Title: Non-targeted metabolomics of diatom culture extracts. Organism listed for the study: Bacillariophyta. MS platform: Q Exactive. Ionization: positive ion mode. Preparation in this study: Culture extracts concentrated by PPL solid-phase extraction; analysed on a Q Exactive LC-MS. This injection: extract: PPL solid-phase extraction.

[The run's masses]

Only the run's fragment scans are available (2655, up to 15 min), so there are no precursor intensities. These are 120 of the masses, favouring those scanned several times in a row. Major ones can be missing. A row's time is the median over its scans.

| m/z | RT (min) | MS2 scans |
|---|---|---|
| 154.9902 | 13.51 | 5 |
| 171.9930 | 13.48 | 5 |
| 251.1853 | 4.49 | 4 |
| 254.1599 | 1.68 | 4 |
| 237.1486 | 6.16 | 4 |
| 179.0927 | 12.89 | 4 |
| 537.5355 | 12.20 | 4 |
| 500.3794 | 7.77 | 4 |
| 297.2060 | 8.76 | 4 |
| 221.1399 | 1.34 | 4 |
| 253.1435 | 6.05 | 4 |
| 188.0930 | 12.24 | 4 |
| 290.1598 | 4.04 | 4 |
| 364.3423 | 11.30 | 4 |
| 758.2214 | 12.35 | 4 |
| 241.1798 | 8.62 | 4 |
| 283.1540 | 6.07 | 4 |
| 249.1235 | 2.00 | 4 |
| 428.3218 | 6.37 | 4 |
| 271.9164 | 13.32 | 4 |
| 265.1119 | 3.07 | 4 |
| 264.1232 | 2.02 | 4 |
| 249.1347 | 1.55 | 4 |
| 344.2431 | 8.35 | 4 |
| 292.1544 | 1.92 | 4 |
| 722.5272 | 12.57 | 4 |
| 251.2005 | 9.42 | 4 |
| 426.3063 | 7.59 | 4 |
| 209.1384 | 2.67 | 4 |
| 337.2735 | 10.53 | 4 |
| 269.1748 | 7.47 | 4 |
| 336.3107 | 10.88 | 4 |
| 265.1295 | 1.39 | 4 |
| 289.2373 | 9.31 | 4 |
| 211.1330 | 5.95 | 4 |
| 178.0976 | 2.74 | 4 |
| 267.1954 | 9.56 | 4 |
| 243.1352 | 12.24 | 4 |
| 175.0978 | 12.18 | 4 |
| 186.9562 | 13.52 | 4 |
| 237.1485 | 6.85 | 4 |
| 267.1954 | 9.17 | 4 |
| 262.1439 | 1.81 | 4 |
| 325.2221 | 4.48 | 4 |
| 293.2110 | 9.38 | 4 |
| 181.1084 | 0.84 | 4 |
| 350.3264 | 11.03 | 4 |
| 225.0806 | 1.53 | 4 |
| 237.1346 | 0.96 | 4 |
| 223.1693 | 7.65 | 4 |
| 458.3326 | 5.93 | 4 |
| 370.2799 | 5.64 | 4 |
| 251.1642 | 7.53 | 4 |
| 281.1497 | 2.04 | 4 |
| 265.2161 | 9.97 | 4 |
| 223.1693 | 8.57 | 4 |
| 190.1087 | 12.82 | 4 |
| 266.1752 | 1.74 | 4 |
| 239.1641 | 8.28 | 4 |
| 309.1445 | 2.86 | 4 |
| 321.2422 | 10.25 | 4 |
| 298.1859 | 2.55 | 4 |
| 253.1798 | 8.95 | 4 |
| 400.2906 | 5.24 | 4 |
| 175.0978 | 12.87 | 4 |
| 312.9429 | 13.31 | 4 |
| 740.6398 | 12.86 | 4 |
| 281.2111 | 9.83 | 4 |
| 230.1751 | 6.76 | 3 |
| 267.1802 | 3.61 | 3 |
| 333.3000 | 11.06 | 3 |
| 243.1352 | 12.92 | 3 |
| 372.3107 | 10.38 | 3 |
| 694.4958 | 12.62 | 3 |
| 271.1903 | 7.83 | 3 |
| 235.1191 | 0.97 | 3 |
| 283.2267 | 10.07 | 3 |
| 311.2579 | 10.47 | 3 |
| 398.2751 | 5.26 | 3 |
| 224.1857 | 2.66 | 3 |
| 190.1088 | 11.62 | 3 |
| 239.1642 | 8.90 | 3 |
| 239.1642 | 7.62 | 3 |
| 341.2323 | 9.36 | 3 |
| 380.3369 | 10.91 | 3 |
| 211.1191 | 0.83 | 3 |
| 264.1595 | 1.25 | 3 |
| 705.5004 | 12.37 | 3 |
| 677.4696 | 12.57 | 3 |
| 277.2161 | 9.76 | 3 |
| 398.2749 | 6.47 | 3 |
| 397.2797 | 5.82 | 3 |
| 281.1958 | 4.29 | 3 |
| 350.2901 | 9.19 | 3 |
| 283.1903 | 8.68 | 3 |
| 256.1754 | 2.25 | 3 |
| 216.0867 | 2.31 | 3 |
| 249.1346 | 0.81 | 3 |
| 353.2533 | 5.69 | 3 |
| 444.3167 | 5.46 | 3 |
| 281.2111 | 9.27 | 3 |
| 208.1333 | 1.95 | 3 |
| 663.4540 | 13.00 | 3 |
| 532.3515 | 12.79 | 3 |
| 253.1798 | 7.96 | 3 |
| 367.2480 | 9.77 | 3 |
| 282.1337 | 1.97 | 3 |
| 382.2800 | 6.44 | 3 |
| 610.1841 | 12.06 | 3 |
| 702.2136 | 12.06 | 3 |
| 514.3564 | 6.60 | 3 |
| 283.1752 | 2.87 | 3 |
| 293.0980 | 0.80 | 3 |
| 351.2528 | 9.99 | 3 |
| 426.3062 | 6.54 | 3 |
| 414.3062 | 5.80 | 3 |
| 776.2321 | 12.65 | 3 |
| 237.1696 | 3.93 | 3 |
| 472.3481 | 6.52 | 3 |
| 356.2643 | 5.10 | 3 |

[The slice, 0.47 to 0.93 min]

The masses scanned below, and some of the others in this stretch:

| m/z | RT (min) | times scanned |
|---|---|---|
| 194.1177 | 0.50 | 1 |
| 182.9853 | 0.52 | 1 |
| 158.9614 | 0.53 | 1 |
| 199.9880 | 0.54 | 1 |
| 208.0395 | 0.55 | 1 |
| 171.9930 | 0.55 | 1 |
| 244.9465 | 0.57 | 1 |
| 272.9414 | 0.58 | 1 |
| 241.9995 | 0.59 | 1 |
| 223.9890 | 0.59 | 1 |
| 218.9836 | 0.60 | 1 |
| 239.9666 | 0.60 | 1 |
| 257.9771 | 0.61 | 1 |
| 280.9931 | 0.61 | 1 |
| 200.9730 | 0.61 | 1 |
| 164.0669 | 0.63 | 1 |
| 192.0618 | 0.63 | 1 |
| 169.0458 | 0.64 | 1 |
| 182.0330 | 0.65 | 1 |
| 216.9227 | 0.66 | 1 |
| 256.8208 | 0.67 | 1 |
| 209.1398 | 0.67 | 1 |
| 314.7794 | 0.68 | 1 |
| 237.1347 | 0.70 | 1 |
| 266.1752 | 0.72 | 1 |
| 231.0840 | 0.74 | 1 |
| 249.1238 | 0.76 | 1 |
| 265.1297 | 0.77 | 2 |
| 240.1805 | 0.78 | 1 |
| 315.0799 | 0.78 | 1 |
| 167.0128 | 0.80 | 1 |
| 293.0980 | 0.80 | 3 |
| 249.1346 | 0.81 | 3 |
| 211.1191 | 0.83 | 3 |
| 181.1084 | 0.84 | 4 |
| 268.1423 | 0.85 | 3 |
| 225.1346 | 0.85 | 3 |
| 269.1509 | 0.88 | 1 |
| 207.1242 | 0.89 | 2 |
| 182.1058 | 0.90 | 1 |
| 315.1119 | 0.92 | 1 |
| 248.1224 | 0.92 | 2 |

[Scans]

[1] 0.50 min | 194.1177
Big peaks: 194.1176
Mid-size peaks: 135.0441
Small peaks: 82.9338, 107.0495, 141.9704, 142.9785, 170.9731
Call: The ion is C11H16NO2+. This scan alone may not settle the call. (p = 0.97).
Peaks: m/z 107.0495 C7H7O+ (C4H9NO lost); m/z 135.0441 C8H7O2+ (C3H9N lost); m/z 194.1176 precursor

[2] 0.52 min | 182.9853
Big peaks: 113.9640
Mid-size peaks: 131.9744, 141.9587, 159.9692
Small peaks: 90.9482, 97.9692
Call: Likely inorganic or metal-containing ion. (p = 0.80)

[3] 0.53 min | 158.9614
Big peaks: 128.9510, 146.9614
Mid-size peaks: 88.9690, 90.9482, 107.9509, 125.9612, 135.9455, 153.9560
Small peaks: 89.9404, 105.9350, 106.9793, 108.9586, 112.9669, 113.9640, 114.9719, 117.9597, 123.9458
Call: Likely salt cluster ion. (p = 0.80)

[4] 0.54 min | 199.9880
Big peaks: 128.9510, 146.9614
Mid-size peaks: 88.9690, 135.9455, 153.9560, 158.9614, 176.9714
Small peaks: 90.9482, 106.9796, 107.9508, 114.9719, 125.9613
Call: Likely inorganic or metal-containing ion. (p = 0.80)

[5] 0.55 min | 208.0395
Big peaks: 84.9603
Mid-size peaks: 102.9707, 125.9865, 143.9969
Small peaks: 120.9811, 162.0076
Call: Likely calcium adduct ion: CaC7H10N3O2+. (p = 0.80)

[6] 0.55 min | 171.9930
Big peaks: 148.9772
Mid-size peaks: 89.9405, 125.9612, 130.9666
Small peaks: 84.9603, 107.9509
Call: Likely inorganic or metal-containing ion. (p = 0.80)

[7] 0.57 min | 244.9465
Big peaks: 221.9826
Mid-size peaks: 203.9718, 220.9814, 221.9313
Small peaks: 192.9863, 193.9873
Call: Likely inorganic or metal-containing ion. (p = 0.80)

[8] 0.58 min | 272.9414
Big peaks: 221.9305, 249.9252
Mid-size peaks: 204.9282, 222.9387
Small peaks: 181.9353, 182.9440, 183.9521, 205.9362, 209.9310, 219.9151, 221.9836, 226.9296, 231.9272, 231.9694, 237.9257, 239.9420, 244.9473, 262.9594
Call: Likely inorganic or metal-containing ion. (p = 0.80)

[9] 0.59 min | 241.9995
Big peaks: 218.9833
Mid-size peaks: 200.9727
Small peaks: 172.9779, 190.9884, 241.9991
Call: Likely inorganic or metal-containing ion. (p = 0.80)

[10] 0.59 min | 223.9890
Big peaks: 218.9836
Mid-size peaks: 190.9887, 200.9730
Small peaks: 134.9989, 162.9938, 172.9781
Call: Likely metal adduct ion. (p = 0.58)

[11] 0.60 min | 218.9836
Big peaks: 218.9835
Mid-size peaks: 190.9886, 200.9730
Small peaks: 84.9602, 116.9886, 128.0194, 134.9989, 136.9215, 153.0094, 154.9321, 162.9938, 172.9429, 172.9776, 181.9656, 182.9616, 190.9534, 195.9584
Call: Likely inorganic or metal-containing ion. This scan alone may not settle the call. (p = 0.78)

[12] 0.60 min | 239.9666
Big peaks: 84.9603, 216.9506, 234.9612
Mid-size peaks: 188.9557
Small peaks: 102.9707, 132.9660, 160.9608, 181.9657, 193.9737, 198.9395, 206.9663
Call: Likely inorganic or metal-containing ion. (p = 0.80)

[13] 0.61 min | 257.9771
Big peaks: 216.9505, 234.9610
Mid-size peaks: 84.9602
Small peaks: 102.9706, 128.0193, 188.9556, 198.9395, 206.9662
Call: Likely inorganic or metal-containing ion. (p = 0.80)

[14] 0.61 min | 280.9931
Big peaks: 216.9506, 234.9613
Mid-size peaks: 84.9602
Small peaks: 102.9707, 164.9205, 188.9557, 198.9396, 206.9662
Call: Likely inorganic or metal-containing ion. (p = 0.80)

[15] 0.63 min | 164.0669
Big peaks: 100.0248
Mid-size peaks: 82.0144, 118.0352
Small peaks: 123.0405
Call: Likely magnesium adduct ion: MgC6H10N3O+. (p = 0.56)

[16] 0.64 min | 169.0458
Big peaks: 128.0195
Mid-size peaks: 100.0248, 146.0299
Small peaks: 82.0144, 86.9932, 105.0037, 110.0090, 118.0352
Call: Likely magnesium adduct ion: MgC5H9N2O3+. (p = 0.93)

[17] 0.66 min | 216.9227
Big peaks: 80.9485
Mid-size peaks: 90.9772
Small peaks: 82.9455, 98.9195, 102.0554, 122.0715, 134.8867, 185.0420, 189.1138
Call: Likely salt cluster ion: C2O2ClF3Na3+. (p = 0.97)

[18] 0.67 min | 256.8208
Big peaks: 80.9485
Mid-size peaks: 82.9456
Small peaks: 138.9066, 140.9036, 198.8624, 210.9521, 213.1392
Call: Likely inorganic or metal-containing ion. (p = 0.80)

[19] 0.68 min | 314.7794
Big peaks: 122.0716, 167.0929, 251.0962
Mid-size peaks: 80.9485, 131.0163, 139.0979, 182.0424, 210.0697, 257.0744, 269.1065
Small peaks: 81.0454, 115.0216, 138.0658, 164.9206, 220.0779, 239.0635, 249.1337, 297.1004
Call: Likely inorganic or metal-containing ion. This scan alone may not settle the call. (p = 0.78)

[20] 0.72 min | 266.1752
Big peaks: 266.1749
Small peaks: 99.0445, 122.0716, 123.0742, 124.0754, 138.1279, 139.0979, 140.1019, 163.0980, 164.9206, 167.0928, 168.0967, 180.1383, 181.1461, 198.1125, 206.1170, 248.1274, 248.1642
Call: Best ion formula, uncertain: C15H24NO3+. This spectrum alone may not be enough to confirm it. (p = 0.72).
Peaks: m/z 99.0445 C5H7O2+; m/z 124.0754 C7H10NO+; m/z 138.1279 C9H16N+; m/z 180.1383 C11H18NO+ (C4H6O2 lost); m/z 198.1125 C10H16NO3+ (C5H8 lost); m/z 248.1642 C15H22NO2+ (H2O lost); m/z 266.1749 precursor

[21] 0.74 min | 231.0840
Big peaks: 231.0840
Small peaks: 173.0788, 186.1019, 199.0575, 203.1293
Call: Best ion formula, uncertain: C8H16NaO6+.

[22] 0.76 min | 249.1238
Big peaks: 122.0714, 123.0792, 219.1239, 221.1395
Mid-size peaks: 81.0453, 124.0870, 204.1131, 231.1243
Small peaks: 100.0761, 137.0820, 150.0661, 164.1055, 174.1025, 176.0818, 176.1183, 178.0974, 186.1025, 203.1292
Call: Low-mass fragments fit 174.1025 C10H12N3+, 124.0870 C6H10N3+, 100.0761 C5H10NO+, 81.0453 C4H5N2+.

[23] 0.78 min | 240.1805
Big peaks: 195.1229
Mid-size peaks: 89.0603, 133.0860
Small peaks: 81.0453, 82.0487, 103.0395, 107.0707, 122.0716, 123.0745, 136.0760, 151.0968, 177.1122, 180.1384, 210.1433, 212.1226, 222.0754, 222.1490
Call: Best ion formula, uncertain: C10H26NO5+. This spectrum alone may not be enough to confirm it. (p = 0.69).
Ranked candidates for C10H22O5 [M+NH4]+: 3,6,9,12-Tetraoxatetradecan-1-ol, CCOCCOCCOCCOCCO: 0.31; other: 0.69
Peaks: m/z 89.0603 C4H9O2+; m/z 103.0395 C4H7O3+; m/z 151.0968 C6H15O4+ (C4H11NO lost); m/z 177.1122 C8H17O4+; m/z 195.1229 C8H19O5+ (C2H7N lost)

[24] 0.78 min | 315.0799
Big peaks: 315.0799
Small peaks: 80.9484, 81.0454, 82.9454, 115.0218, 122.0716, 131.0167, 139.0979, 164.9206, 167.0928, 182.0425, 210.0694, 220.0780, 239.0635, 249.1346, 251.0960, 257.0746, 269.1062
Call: The ion is C10H16N2NaO8+. Another ion of the same compound would help confirm this.

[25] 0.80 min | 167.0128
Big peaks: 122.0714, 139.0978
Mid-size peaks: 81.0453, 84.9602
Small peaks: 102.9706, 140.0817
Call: Unassigned.

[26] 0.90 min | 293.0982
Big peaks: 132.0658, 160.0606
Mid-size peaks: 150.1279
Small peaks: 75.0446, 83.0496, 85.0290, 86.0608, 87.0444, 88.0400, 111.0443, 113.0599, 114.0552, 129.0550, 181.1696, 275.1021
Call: [M+H]+ of C10H16N2O8, probably EDTA, O=C(O)CN(CCN(CC(=O)O)CC(=O)O)CC(=O)O. (p = 0.87). Likely class: Carboxylic acids and derivatives.
Ranked candidates for C10H16N2O8 [M+H]+: EDTA, O=C(O)CN(CCN(CC(=O)O)CC(=O)O)CC(=O)O: 0.87; other: 0.13
Peaks: m/z 75.0446 C3H7O2+; m/z 85.0290 C4H5O2+; m/z 86.0608 C4H8NO+; m/z 87.0444 C4H7O2+; m/z 88.0400 C3H6NO2+; m/z 111.0443 C6H7O2+; m/z 114.0552 C5H8NO2+; m/z 129.0550 C6H9O3+; m/z 132.0658 C5H10NO3+; m/z 160.0606 C6H10NO4+

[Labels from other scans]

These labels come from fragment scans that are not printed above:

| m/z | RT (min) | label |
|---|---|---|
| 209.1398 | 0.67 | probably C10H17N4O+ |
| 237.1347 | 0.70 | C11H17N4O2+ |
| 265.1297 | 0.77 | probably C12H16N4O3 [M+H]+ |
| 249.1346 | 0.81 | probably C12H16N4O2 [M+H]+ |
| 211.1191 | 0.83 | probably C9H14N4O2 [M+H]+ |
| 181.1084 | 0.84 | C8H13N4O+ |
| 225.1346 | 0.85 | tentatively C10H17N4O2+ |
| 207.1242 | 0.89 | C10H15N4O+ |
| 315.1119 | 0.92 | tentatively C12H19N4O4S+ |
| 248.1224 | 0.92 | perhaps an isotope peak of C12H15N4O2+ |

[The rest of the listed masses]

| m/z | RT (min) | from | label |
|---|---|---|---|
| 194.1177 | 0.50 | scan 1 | probably C11H16NO2+ |
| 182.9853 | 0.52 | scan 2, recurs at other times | probably an inorganic or metal-containing ion (perhaps background, or a peak's tail) |
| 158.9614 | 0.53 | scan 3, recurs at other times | probably a salt cluster ion (perhaps background, or a peak's tail) |
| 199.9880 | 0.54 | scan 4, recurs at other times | probably an inorganic or metal-containing ion (perhaps background, or a peak's tail) |
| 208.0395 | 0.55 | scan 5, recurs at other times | probably a calcium adduct ion (perhaps background, or a peak's tail) |
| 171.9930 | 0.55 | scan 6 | probably an inorganic or metal-containing ion |
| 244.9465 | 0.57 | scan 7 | probably an inorganic or metal-containing ion |
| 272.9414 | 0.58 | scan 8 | probably an inorganic or metal-containing ion |
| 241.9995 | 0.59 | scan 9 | probably an inorganic or metal-containing ion |
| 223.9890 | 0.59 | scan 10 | probably a metal adduct ion |
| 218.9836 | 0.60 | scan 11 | probably an inorganic or metal-containing ion |
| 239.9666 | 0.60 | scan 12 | probably an inorganic or metal-containing ion |
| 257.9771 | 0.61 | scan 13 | probably an inorganic or metal-containing ion |
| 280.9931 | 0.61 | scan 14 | probably an inorganic or metal-containing ion |
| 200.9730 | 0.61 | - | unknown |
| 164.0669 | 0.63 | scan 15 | probably a magnesium adduct ion |
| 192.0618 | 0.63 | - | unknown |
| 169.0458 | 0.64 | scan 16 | probably a magnesium adduct ion |
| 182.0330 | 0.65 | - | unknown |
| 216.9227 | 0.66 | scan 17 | probably a salt cluster ion |
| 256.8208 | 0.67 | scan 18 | probably an inorganic or metal-containing ion |
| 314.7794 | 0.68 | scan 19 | probably an inorganic or metal-containing ion |
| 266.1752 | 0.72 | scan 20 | tentatively C15H24NO3+ |
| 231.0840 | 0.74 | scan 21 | tentatively C8H16NaO6+ |
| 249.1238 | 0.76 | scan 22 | unknown |
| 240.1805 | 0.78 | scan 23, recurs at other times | tentatively C10H26NO5+ (perhaps background, or a peak's tail) |
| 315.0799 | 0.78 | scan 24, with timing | probably [M+Na]+ of the molecule that gives 293.0980 (likely EDTA), usually a lab contaminant |
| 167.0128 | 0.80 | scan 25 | unknown |
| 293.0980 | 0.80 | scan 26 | likely EDTA, C10H16N2O8 [M+H]+, usually a lab contaminant |
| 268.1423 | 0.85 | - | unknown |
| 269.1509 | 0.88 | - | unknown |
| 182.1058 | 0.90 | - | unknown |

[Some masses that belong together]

- At 0.80 min, 2 masses probably come from one molecule, likely EDTA (C10H16N2O8), usually a lab contaminant: 293.0980 [M+H]+ and 315.0799 [M+Na]+.